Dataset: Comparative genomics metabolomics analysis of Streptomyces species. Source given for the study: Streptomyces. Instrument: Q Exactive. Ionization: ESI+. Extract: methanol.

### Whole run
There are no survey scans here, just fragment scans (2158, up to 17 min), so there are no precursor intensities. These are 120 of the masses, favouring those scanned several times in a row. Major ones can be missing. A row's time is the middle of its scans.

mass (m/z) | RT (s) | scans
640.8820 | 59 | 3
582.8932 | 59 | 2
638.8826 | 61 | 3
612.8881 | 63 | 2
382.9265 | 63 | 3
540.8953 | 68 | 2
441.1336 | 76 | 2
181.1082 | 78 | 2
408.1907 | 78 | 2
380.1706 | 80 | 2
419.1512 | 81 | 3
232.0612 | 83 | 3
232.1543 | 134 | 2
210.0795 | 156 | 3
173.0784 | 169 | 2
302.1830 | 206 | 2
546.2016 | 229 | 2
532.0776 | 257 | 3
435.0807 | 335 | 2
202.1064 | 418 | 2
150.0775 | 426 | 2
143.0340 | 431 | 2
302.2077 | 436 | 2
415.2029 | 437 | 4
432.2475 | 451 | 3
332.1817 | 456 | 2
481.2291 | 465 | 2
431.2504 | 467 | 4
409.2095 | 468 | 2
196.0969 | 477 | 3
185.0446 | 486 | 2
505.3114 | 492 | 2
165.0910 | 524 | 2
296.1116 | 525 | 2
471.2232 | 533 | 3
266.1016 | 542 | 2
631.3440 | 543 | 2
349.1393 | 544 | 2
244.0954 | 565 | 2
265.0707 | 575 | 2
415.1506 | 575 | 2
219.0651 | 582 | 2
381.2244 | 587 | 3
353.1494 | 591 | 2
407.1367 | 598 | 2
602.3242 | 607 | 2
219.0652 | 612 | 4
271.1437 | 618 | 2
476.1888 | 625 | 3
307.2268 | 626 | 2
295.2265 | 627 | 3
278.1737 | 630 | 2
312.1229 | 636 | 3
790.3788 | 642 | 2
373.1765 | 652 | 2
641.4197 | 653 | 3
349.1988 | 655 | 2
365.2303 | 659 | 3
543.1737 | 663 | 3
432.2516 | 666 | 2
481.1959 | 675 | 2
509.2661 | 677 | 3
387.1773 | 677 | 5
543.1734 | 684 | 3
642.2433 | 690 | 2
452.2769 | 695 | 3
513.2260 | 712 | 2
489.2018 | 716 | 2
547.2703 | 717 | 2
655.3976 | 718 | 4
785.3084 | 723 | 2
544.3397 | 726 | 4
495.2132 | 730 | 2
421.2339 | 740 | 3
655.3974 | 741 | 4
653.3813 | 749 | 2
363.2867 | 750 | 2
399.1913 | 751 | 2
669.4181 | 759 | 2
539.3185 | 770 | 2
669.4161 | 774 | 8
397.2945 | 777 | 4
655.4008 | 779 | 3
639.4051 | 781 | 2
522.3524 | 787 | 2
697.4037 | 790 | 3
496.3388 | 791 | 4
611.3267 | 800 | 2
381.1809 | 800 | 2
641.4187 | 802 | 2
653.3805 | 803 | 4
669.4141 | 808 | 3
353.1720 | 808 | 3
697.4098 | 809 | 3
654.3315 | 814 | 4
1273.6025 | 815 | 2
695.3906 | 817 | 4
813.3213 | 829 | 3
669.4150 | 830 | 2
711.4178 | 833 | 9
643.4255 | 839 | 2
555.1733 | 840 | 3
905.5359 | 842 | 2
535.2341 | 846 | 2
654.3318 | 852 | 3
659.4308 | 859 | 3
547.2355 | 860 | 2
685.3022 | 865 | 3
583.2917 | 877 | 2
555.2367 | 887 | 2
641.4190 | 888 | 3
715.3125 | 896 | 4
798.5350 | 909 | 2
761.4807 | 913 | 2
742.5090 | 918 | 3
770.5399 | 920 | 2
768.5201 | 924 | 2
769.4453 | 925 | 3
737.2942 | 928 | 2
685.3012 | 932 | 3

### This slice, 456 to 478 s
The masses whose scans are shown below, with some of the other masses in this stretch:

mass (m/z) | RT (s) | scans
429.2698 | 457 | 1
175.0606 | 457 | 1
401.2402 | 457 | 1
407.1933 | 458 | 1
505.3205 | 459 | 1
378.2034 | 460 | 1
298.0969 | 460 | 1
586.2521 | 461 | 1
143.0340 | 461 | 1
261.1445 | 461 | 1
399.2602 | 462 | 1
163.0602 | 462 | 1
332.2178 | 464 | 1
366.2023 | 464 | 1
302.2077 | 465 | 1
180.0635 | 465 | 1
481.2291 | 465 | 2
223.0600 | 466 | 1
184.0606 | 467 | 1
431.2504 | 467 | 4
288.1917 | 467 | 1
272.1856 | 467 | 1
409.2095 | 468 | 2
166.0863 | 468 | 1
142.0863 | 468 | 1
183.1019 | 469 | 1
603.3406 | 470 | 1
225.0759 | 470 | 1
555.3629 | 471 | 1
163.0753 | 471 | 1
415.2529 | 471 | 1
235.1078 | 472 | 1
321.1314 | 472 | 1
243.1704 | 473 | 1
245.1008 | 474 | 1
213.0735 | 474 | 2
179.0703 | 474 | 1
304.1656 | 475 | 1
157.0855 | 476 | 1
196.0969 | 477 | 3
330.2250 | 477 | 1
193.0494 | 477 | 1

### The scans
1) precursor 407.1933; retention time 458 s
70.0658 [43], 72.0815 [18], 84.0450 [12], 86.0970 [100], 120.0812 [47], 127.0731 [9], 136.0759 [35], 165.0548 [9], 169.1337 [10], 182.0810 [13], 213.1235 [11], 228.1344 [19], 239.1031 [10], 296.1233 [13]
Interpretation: Low-mass fragments fit 169.1337 C9H17N2O+, 136.0759 C8H10NO+, 120.0812 C8H10N+, 86.0970 C5H12N+, 84.0450 C4H6NO+. No formula scored well. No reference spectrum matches.

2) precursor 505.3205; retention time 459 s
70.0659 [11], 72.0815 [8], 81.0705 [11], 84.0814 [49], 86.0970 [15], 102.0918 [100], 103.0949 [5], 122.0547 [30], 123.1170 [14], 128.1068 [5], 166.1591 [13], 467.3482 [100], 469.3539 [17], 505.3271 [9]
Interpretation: Low-mass fragments fit 166.1591 C11H20N+, 123.1170 C9H15+, 102.0918 C5H12NO+, 86.0970 C5H12N+, 84.0814 C5H10N+, 81.0705 C6H9+. No formula scored well. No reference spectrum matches.

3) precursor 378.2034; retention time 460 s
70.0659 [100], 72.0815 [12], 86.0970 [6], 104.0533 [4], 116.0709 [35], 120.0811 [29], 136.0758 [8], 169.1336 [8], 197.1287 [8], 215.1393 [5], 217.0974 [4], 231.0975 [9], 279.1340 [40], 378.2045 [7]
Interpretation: Ion C19H28N3O5+, likely [M+H]+ of C19H27N3O5; structure open. Likely class: Carboxylic acids and derivatives. This scan alone may not settle the call.
Ranked candidates for C19H27N3O5 [M+H]+:
  Val-Tyr-Pro, CC(C)C(N)C(=O)NC(Cc1ccc(O)cc1)C(=O)N1CCCC1C(=O)O (0.22)
  Tyr-Val-Pro, CC(C)C(NC(=O)C(N)Cc1ccc(O)cc1)C(=O)N1CCCC1C(=O)O (0.16)
  not listed (0.62)
Peak formulas, by exact mass:
  m/z 378.2045 C19H28N3O5+ precursor
  m/z 279.1340 C14H19N2O4+ (loss of C5H9NO)
  m/z 231.0975 C9H15N2O5+
  m/z 215.1393 C10H19N2O3+
  m/z 197.1287 C10H17N2O2+
  m/z 169.1336 C9H17N2O+
  m/z 136.0758 C8H10NO+
  m/z 120.0811 C8H10N+
  m/z 116.0709 C5H10NO2+
  m/z 86.0970 C5H12N+
  m/z 72.0815 C4H10N+
  m/z 70.0659 C4H8N+

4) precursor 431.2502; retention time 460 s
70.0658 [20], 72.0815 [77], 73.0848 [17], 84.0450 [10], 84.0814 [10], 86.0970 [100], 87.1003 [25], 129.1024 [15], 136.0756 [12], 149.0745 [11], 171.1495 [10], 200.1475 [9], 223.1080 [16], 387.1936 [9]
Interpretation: Tentatively CCC(C)C(N)C(=O)NC(C)C(=O)NC(C(=O)NC(CCC(=O)O)C(=O)O)C(C)C or a related isomer (C19H34N4O7, [M+H]+). This scan alone may not settle the call.
Peak formulas, by exact mass:
  m/z 223.1080 C11H15N2O3+
  m/z 171.1495 C9H19N2O+
  m/z 136.0756 C8H10NO+
  m/z 129.1024 C6H13N2O+
  m/z 86.0970 C5H12N+
  m/z 84.0814 C5H10N+
  m/z 84.0450 C4H6NO+
  m/z 72.0815 C4H10N+
  m/z 70.0658 C4H8N+

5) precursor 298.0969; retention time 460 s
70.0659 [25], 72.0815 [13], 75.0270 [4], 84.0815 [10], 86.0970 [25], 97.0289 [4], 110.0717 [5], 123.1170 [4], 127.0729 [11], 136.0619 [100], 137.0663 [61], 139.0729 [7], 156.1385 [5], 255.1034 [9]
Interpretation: Likely 5'-methylthioadenosine, CSCC1OC(n2cnc3c(N)ncnc32)C(O)C1O (C11H15N5O3S, [M+H]+). Likely class: 5'-deoxyribonucleosides.
Ranked candidates for C11H15N5O3S [M+H]+:
  5'-methylthioadenosine, CSCC1OC(n2cnc3c(N)ncnc32)C(O)C1O (0.84)
  not listed (0.16)
Peak formulas, by exact mass:
  m/z 136.0619 C5H6N5+ protonated adenine
  m/z 110.0717 C5H8N3+
  m/z 86.0970 C5H12N+
  m/z 84.0815 C5H10N+
  m/z 75.0270 C3H7S+
  m/z 72.0815 C4H10N+
  m/z 70.0659 C4H8N+

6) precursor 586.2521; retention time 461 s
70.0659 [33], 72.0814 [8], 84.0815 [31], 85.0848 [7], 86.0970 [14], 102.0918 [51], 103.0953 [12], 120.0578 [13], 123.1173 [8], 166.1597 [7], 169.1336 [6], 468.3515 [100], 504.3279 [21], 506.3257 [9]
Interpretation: Low-mass fragments fit 169.1336 C9H17N2O+, 166.1597 C11H20N+, 123.1173 C9H15+, 102.0918 C5H12NO+, 86.0970 C5H12N+, 84.0815 C5H10N+, 72.0814 C4H10N+. No formula scored well. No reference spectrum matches.

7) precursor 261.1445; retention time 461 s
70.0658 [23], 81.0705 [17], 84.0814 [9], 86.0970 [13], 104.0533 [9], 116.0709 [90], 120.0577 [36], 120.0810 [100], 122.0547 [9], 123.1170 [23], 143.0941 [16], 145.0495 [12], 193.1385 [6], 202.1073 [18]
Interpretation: The ion is C11H21N2O5+.
Peak formulas, by exact mass:
  m/z 202.1073 C9H16NO4+ (loss of C2H5NO)
  m/z 145.0495 C6H9O4+
  m/z 123.1170 C9H15+
  m/z 120.0810 C8H10N+
  m/z 120.0577 C8H8O+•
  m/z 116.0709 C5H10NO2+
  m/z 86.0970 C5H12N+
  m/z 84.0814 C5H10N+
  m/z 81.0705 C6H9+
  m/z 70.0658 C4H8N+

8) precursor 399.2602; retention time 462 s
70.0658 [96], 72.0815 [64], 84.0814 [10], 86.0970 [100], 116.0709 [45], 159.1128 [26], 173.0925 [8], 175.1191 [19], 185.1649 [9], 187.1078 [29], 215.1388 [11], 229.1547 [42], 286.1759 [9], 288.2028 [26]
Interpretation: Ion C19H35N4O5+, likely [M+H]+ of C19H34N4O5; structure open. This scan alone may not settle the call.
Peak formulas, by exact mass:
  m/z 229.1547 C11H21N2O3+
  m/z 215.1388 C10H19N2O3+
  m/z 187.1078 C8H15N2O3+
  m/z 185.1649 C10H21N2O+
  m/z 175.1191 C6H15N4O2+
  m/z 173.0925 C7H13N2O3+
  m/z 159.1128 C7H15N2O2+
  m/z 116.0709 C5H10NO2+
  m/z 86.0970 C5H12N+
  m/z 84.0814 C5H10N+
  m/z 72.0815 C4H10N+
  m/z 70.0658 C4H8N+

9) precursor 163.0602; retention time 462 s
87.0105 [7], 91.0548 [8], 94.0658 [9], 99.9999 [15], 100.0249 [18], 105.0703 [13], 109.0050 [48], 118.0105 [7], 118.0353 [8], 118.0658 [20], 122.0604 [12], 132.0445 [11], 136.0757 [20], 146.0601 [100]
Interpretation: Tentative composition C6H11O5+. Much of the strong signal is not assigned to this ion.

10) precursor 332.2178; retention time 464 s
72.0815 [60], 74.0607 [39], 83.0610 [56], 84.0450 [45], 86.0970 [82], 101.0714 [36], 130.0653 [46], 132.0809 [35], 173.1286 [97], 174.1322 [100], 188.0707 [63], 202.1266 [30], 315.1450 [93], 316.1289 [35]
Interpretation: Ion C15H30N3O5+, likely [M+H]+ of C15H29N3O5; structure open.
Ranked candidates for C15H29N3O5 [M+H]+:
  Thr-Val-Leu, CC(C)CC(NC(=O)C(NC(=O)C(N)C(C)O)C(C)C)C(=O)O (0.14)
  Thr-Val-Ile, CCC(C)C(NC(=O)C(NC(=O)C(N)C(C)O)C(C)C)C(=O)O (0.09)
  Leu-Thr-Val, CC(C)CC(N)C(=O)NC(C(=O)NC(C(=O)O)C(C)C)C(C)O (0.07)
  Ile-Thr-Val, CCC(C)C(N)C(=O)NC(C(=O)NC(C(=O)O)C(C)C)C(C)O (0.06)
  not listed (0.64)
Peak formulas, by exact mass:
  m/z 173.1286 C8H17N2O2+
  m/z 132.0809 C9H10N+
  m/z 130.0653 C9H8N+
  m/z 101.0714 C4H9N2O+
  m/z 86.0970 C5H12N+
  m/z 84.0450 C4H6NO+
  m/z 83.0610 C4H7N2+
  m/z 74.0607 C3H8NO+
  m/z 72.0815 C4H10N+

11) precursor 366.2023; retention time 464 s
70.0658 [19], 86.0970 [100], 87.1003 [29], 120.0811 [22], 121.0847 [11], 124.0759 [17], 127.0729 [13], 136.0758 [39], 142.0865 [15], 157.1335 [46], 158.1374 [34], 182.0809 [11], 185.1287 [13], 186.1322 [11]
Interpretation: Ion C18H28N3O5+, likely [M+H]+ of C18H27N3O5; structure open.
Ranked candidates for C18H27N3O5 [M+H]+:
  Ala-Leu-Tyr, CC(C)CC(NC(=O)C(C)N)C(=O)NC(Cc1ccc(O)cc1)C(=O)O (0.08)
  Leu-Ala-Tyr, CC(C)CC(N)C(=O)NC(C)C(=O)NC(Cc1ccc(O)cc1)C(=O)O (0.05)
  Ile-Ala-Tyr, CCC(C)C(N)C(=O)NC(C)C(=O)NC(Cc1ccc(O)cc1)C(=O)O (0.05)
  not listed (0.82)
Peak formulas, by exact mass:
  m/z 185.1287 C9H17N2O2+
  m/z 182.0809 C9H12NO3+
  m/z 157.1335 C8H17N2O+
  m/z 142.0865 C7H12NO2+
  m/z 136.0758 C8H10NO+
  m/z 124.0759 C7H10NO+
  m/z 120.0811 C8H10N+
  m/z 86.0970 C5H12N+
  m/z 70.0658 C4H8N+

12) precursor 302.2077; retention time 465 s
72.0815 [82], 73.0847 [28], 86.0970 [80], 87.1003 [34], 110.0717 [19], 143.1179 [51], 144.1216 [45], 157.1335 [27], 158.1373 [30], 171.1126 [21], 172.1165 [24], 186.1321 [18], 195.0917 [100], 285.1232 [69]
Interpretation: Ion C14H28N3O4+, likely [M+H]+ of C14H27N3O4; structure open. Much of the strong signal is not assigned to this ion.

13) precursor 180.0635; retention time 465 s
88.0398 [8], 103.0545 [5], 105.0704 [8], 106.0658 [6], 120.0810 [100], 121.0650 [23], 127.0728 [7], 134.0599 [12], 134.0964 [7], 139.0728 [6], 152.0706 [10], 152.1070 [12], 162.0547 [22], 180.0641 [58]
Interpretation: Tentative composition C7H11NNaO3+. Another ion of the same compound would help confirm this. Much of the strong signal is not assigned to this ion.

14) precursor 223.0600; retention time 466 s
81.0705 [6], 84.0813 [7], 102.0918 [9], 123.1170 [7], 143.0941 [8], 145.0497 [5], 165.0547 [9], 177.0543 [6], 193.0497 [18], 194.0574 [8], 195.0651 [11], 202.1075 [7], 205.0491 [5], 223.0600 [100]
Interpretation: Neutral losses: CO to 195.0651, CH2O to 193.0497, CH2O2 to 177.0543, HPO3 to 143.0941. Low-mass fragments fit 145.0497 C6H9O4+, 81.0705 C6H9+. No formula scored well. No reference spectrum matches.

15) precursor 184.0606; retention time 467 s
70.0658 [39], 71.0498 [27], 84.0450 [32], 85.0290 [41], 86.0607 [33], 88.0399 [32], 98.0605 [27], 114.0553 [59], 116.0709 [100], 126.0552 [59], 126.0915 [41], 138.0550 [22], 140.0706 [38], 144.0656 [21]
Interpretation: Tentative composition C8H10NO4+.
Peak formulas, by exact mass:
  m/z 140.0706 C7H10NO2+ (loss of CO2)
  m/z 138.0550 C7H8NO2+ (loss of CH2O2)
  m/z 126.0552 C6H8NO2+ (loss of C2H2O2)
  m/z 114.0553 C5H8NO2+ (loss of C3H2O2)
  m/z 98.0605 C5H8NO+ (loss of C3H2O3)
  m/z 88.0399 C3H6NO2+ (loss of C5H4O2)
  m/z 86.0607 C4H8NO+ (loss of C4H2O3)
  m/z 85.0290 C4H5O2+ (loss of C4H5NO2)
  m/z 84.0450 C4H6NO+
  m/z 71.0498 C4H7O+
  m/z 70.0658 C4H8N+

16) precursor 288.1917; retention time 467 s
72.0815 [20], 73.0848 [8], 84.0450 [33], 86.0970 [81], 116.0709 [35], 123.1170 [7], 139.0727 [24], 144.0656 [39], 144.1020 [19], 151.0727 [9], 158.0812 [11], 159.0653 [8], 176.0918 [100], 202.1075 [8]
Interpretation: Tentative composition C13H26N3O4+. This scan alone may not settle the call.
Peak formulas, by exact mass:
  m/z 202.1075 C9H16NO4+ (loss of C4H10N2)
  m/z 176.0918 C7H14NO4+
  m/z 159.0653 C7H11O4+
  m/z 158.0812 C7H12NO3+
  m/z 151.0727 C4H11N2O4+
  m/z 144.1020 C7H14NO2+
  m/z 144.0656 C6H10NO3+
  m/z 139.0727 C3H11N2O4+
  m/z 123.1170 C9H15+
  m/z 116.0709 C5H10NO2+
  m/z 86.0970 C5H12N+
  m/z 84.0450 C4H6NO+
  m/z 72.0815 C4H10N+

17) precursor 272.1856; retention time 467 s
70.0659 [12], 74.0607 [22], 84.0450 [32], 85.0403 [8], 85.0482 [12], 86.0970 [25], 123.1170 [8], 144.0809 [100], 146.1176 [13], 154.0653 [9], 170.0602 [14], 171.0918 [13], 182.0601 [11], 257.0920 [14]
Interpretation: Ion C14H26NO4+, likely [M+H]+ of C14H25NO4; structure open.
Peak formulas, by exact mass:
  m/z 146.1176 C7H16NO2+
  m/z 144.0809 C10H10N+
  m/z 123.1170 C9H15+
  m/z 86.0970 C5H12N+
  m/z 84.0450 C4H6NO+
  m/z 74.0607 C3H8NO+
  m/z 70.0659 C4H8N+

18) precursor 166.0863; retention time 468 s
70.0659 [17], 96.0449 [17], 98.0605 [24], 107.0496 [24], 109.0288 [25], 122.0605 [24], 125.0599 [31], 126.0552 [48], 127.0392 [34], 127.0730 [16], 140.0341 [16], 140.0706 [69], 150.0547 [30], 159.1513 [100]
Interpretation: Tentative composition C9H12NO2+.
Peak formulas, by exact mass:
  m/z 150.0547 C8H8NO2+ (loss of CH4)
  m/z 140.0706 C7H10NO2+ (loss of C2H2)
  m/z 126.0552 C6H8NO2+ (loss of C3H4)
  m/z 125.0599 C7H9O2+ (loss of C2H3N)
  m/z 122.0605 C7H8NO+ (loss of C2H4O)
  m/z 109.0288 C6H5O2+ (loss of C3H7N)
  m/z 107.0496 C7H7O+ (loss of C2H5NO)
  m/z 98.0605 C5H8NO+ (loss of C4H4O)
  m/z 96.0449 C5H6NO+ (loss of C4H6O)
  m/z 70.0659 C4H8N+ (loss of C5H4O2)

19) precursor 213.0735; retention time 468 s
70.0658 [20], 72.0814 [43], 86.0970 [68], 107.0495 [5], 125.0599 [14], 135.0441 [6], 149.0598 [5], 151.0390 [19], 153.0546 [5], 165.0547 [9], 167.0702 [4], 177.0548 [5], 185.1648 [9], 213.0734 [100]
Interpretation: Low-mass fragments fit 70.0658 C4H8N+. No formula scored well. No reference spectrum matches.

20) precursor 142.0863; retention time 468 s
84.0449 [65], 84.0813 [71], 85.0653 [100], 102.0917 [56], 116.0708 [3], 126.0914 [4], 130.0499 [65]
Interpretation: The ion is C7H12NO2+.
Peak formulas, by exact mass:
  m/z 85.0653 C5H9O+ (loss of C2H3NO)
  m/z 84.0813 C5H10N+ (loss of C2H2O2)
  m/z 84.0449 C4H6NO+ (loss of C3H6O)

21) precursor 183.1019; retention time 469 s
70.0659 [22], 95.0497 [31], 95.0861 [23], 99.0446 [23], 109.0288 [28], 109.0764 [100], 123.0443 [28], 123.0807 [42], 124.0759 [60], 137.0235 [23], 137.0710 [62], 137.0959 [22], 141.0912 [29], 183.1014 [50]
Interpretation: Neutral losses: C2H2O to 141.0912, CH2O2 to 137.0959, C2H4O2 to 123.0807. Low-mass fragments fit 141.0912 C8H13O2+, 137.0710 C7H9N2O+, 124.0759 C7H10NO+, 123.0807 C8H11O+, 123.0443 C7H7O2+, 109.0764 C6H9N2+, 109.0288 C6H5O2+, 99.0446 C5H7O2+, 95.0861 C7H11+, 95.0497 C6H7O+. No formula scored well. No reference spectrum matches.

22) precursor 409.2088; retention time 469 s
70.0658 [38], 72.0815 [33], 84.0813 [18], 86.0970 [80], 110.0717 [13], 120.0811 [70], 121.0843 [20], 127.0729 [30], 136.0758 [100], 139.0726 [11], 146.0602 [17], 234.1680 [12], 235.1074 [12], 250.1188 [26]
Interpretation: Tentatively Leu-Tyr-Asn, CC(C)CC(N)C(=O)NC(Cc1ccc(O)cc1)C(=O)NC(CC(N)=O)C(=O)O or a related isomer (C19H28N4O6, [M+H]+). Likely class: Polypeptides.
Peak formulas, by exact mass:
  m/z 250.1188 C12H16N3O3+
  m/z 146.0602 C9H8NO+
  m/z 139.0726 C3H11N2O4+
  m/z 136.0758 C8H10NO+
  m/z 120.0811 C8H10N+
  m/z 110.0717 C5H8N3+
  m/z 86.0970 C5H12N+
  m/z 84.0813 C5H10N+
  m/z 72.0815 C4H10N+
  m/z 70.0658 C4H8N+

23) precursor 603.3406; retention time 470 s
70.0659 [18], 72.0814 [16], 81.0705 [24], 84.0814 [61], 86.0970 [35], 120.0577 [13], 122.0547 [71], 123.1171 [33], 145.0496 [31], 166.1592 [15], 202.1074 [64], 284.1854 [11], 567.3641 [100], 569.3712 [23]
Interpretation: Low-mass fragments fit 166.1592 C11H20N+, 145.0496 C6H9O4+, 123.1171 C9H15+, 86.0970 C5H12N+, 84.0814 C5H10N+, 81.0705 C6H9+, 72.0814 C4H10N+. No formula scored well. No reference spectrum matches.

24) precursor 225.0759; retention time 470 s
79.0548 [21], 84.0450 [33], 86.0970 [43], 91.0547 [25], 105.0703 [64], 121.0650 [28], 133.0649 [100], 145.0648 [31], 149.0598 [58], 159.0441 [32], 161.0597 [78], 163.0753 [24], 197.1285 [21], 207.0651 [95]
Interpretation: Neutral losses: H2O to 207.0651, CH2O2 + H2O to 161.0597. Low-mass fragments fit 145.0648 C10H9O+, 133.0649 C9H9O+, 121.0650 C8H9O+, 105.0703 C8H9+, 91.0547 C7H7+, 84.0450 C4H6NO+, 79.0548 C6H7+. No formula scored well. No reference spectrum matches.

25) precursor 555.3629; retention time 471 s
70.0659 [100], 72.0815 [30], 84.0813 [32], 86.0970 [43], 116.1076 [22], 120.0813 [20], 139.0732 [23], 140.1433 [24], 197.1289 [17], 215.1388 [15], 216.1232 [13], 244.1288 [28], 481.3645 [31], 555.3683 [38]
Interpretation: Ion C29H51N2O8+, likely [M+H]+ of C29H50N2O8; structure open. This scan alone may not settle the call.
Peak formulas, by exact mass:
  m/z 555.3683 C29H51N2O8+ precursor
  m/z 481.3645 C27H49N2O5+ (loss of C2H2O3)
  m/z 216.1232 C10H18NO4+
  m/z 215.1388 C10H19N2O3+
  m/z 197.1289 C10H17N2O2+
  m/z 140.1433 C9H18N+
  m/z 120.0813 C8H10N+
  m/z 116.1076 C6H14NO+
  m/z 86.0970 C5H12N+
  m/z 84.0813 C5H10N+
  m/z 72.0815 C4H10N+
  m/z 70.0659 C4H8N+

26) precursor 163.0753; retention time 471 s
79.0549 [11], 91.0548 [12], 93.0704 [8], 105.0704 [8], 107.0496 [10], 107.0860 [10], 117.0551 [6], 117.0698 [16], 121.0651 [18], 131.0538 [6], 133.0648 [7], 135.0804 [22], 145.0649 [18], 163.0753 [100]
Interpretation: The ion is C10H11O2+.
Peak formulas, by exact mass:
  m/z 163.0753 C10H11O2+ precursor
  m/z 145.0649 C10H9O+ (loss of H2O)
  m/z 135.0804 C9H11O+ (loss of CO)
  m/z 133.0648 C9H9O+ (loss of CH2O)
  m/z 121.0651 C8H9O+ (loss of C2H2O)
  m/z 117.0698 C9H9+ (loss of CH2O2)
  m/z 107.0860 C8H11+ (loss of C2O2)
  m/z 107.0496 C7H7O+ (loss of C3H4O)
  m/z 105.0704 C8H9+ (loss of C2H2O2)
  m/z 93.0704 C7H9+ (loss of C3H2O2)
  m/z 91.0548 C7H7+ (loss of C3H4O2)
  m/z 79.0549 C6H7+ (loss of C4H4O2)

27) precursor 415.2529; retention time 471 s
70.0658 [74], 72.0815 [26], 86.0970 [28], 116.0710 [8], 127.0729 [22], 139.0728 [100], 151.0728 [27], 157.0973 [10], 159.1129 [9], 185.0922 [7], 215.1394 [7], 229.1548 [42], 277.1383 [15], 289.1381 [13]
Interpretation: Low-mass fragments fit 159.1129 C7H15N2O2+, 157.0973 C7H13N2O2+, 116.0710 C5H10NO2+, 86.0970 C5H12N+. No formula scored well. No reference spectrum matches.

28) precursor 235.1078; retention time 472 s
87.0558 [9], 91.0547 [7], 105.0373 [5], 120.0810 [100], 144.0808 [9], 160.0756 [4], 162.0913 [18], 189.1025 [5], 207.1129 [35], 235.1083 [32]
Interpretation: The ion is C12H15N2O3+. Likely class: Carboxylic acids and derivatives.
Peak formulas, by exact mass:
  m/z 235.1083 C12H15N2O3+ precursor
  m/z 207.1129 C11H15N2O2+ (loss of CO)
  m/z 189.1025 C11H13N2O+ (loss of CH2O2)
  m/z 162.0913 C10H12NO+ (loss of C2H3NO2)
  m/z 160.0756 C10H10NO+ (loss of C2H5NO2)
  m/z 144.0808 C10H10N+ (loss of C2H5NO3)
  m/z 120.0810 C8H10N+
  m/z 91.0547 C7H7+
  m/z 87.0558 C3H7N2O+

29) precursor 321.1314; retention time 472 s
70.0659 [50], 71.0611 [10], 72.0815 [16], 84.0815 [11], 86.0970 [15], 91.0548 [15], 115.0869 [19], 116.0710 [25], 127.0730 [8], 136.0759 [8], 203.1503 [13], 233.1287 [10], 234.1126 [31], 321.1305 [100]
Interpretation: Low-mass fragments fit 136.0759 C8H10NO+, 116.0710 C5H10NO2+, 115.0869 C5H11N2O+, 91.0548 C7H7+, 86.0970 C5H12N+, 84.0815 C5H10N+. No formula scored well. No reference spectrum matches.

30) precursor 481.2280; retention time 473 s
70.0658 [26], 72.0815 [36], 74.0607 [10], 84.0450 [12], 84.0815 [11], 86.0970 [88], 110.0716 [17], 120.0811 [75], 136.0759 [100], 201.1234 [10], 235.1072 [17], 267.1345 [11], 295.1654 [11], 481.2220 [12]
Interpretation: Tentative composition C22H33N4O8+. This scan alone may not settle the call.
Ranked candidates for C22H32N4O8 [M+H]+:
  CC(C)CC(N)C(=O)NCC(=O)NC(CCC(=O)O)C(=O)NC(Cc1ccc(O)cc1)C(=O)O (in silico) (0.08)
  CCC(C)C(N)C(=O)NCC(=O)NC(CCC(=O)O)C(=O)NC(Cc1ccc(O)cc1)C(=O)O (in silico) (0.03)
  not listed (0.89)
Peak formulas, by exact mass:
  m/z 295.1654 C15H23N2O4+
  m/z 267.1345 C13H19N2O4+
  m/z 201.1234 C9H17N2O3+
  m/z 136.0759 C8H10NO+
  m/z 120.0811 C8H10N+
  m/z 110.0716 C5H8N3+
  m/z 86.0970 C5H12N+
  m/z 84.0815 C5H10N+
  m/z 84.0450 C4H6NO+
  m/z 74.0607 C3H8NO+
  m/z 72.0815 C4H10N+
  m/z 70.0658 C4H8N+

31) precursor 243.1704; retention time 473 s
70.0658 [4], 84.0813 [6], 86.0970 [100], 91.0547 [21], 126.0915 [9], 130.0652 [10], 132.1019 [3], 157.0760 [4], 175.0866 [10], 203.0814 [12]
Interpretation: Ion C12H23N2O3+, likely [M+H]+ of C12H22N2O3; structure open. Likely class: Carboxylic acids and derivatives.
Peak formulas, by exact mass:
  m/z 130.0652 C9H8N+
  m/z 126.0915 C7H12NO+
  m/z 91.0547 C7H7+
  m/z 86.0970 C5H12N+
  m/z 84.0813 C5H10N+
  m/z 70.0658 C4H8N+

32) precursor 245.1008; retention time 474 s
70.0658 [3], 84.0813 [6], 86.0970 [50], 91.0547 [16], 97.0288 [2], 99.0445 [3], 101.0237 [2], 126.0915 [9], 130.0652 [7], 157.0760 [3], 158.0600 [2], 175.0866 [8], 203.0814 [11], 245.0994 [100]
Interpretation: Low-mass fragments fit 126.0915 C7H12NO+, 99.0445 C5H7O2+, 91.0547 C7H7+, 86.0970 C5H12N+, 84.0813 C5H10N+. No formula scored well. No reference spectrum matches.

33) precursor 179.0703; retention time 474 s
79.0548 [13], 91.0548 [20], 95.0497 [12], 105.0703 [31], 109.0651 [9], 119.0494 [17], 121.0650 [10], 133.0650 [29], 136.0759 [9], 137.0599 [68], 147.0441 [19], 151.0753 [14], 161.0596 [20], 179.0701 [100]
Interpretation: The ion is C10H11O3+.
Peak formulas, by exact mass:
  m/z 179.0701 C10H11O3+ precursor
  m/z 161.0596 C10H9O2+ (loss of H2O)
  m/z 151.0753 C9H11O2+ (loss of CO)
  m/z 147.0441 C9H7O2+ (loss of CH4O)
  m/z 137.0599 C8H9O2+ (loss of C2H2O)
  m/z 133.0650 C9H9O+ (loss of CH2O2)
  m/z 121.0650 C8H9O+ (loss of C2H2O2)
  m/z 119.0494 C8H7O+ (loss of C2H4O2)
  m/z 109.0651 C7H9O+ (loss of C3H2O2)
  m/z 105.0703 C8H9+ (loss of C2H2O3)
  m/z 95.0497 C6H7O+ (loss of C4H4O2)
  m/z 91.0548 C7H7+ (loss of C3H4O3)
  m/z 79.0548 C6H7+

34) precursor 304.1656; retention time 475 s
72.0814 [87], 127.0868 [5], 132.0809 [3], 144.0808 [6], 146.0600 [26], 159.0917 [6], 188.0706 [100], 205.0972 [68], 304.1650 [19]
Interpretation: C16H21N3O3, seen as [M+H]+. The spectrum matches Val-trp, CC(C)C(N)C(=O)NC(Cc1c[nH]c2ccccc12)C(=O)O (MSI level 2).
Peak formulas, by exact mass:
  m/z 304.1650 C16H22N3O3+ precursor
  m/z 205.0972 C11H13N2O2+ (piece *NC(Cc1c[nH]c2ccccc12)C(=O)O)
  m/z 188.0706 C11H10NO2+ (piece *C(Cc1c[nH]c2ccccc12)C(=O)O)
  m/z 159.0917 C10H11N2+ tryptophan immonium
  m/z 146.0600 C9H8NO+
  m/z 144.0808 C10H10N+
  m/z 132.0809 C9H10N+ (piece *Cc1c[nH]c2ccccc12)
  m/z 127.0868 C6H11N2O+
  m/z 72.0814 C4H10N+ valine immonium

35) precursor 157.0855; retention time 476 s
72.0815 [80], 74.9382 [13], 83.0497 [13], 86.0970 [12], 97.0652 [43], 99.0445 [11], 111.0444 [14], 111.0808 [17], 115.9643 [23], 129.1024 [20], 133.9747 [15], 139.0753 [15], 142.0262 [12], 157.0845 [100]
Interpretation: Neutral losses: H2O to 139.0753, CH2O2 to 111.0808, C2H6O to 111.0444, C2H4O2 to 97.0652. Low-mass fragments fit 111.0808 C7H11O+, 111.0444 C6H7O2+, 99.0445 C5H7O2+, 97.0652 C6H9O+, 83.0497 C5H7O+. No formula scored well. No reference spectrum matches.

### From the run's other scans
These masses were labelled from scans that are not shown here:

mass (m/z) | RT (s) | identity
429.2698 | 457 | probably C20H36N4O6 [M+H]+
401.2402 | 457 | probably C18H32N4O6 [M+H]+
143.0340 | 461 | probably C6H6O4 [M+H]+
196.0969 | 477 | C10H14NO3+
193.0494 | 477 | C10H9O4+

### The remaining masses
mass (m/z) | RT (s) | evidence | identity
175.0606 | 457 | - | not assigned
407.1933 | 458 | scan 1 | not assigned
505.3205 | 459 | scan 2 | not assigned
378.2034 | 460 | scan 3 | probably C19H27N3O5 [M+H]+
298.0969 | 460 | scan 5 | likely 5'-methylthioadenosine, C11H15N5O3S [M+H]+
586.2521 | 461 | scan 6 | not assigned
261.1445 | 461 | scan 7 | C11H21N2O5+
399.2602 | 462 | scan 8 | probably C19H34N4O5 [M+H]+
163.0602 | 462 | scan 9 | tentatively C6H11O5+ (the spectrum may be mixed)
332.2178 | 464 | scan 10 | probably C15H29N3O5 [M+H]+
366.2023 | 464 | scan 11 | probably C18H27N3O5 [M+H]+
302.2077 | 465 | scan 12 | probably C14H27N3O4 [M+H]+ (the spectrum may be mixed)
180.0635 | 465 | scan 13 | tentatively C7H11NNaO3+ (the spectrum may be mixed)
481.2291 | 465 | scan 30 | tentatively C22H33N4O8+
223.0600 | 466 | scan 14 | not assigned
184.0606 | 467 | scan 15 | tentatively C8H10NO4+
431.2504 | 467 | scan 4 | tentatively CCC(C)C(N)C(=O)NC(C)C(=O)NC(C(=O)NC(CCC(=O)O)C(=O)O)C(C)C or an isomer, C19H34N4O7 [M+H]+
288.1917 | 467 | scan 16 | tentatively C13H26N3O4+
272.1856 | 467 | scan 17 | probably C14H25NO4 [M+H]+
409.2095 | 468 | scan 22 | tentatively Leu-Tyr-Asn or an isomer, C19H28N4O6 [M+H]+
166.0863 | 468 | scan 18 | tentatively C9H12NO2+
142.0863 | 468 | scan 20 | C7H12NO2+
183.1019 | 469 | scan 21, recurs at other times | not assigned (perhaps background, or a peak's tail)
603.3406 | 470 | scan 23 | not assigned
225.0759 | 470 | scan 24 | not assigned
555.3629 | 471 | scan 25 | probably C29H50N2O8 [M+H]+
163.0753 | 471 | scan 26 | C10H11O2+
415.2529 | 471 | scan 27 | not assigned
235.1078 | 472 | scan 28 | C12H15N2O3+
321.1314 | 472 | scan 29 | not assigned
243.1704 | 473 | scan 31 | probably C12H22N2O3 [M+H]+
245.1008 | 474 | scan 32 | not assigned
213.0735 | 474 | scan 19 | not assigned
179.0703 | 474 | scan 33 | C10H11O3+
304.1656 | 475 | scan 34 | putatively Val-trp, C16H21N3O3 [M+H]+
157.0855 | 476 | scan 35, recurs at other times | not assigned (perhaps background, or a peak's tail)
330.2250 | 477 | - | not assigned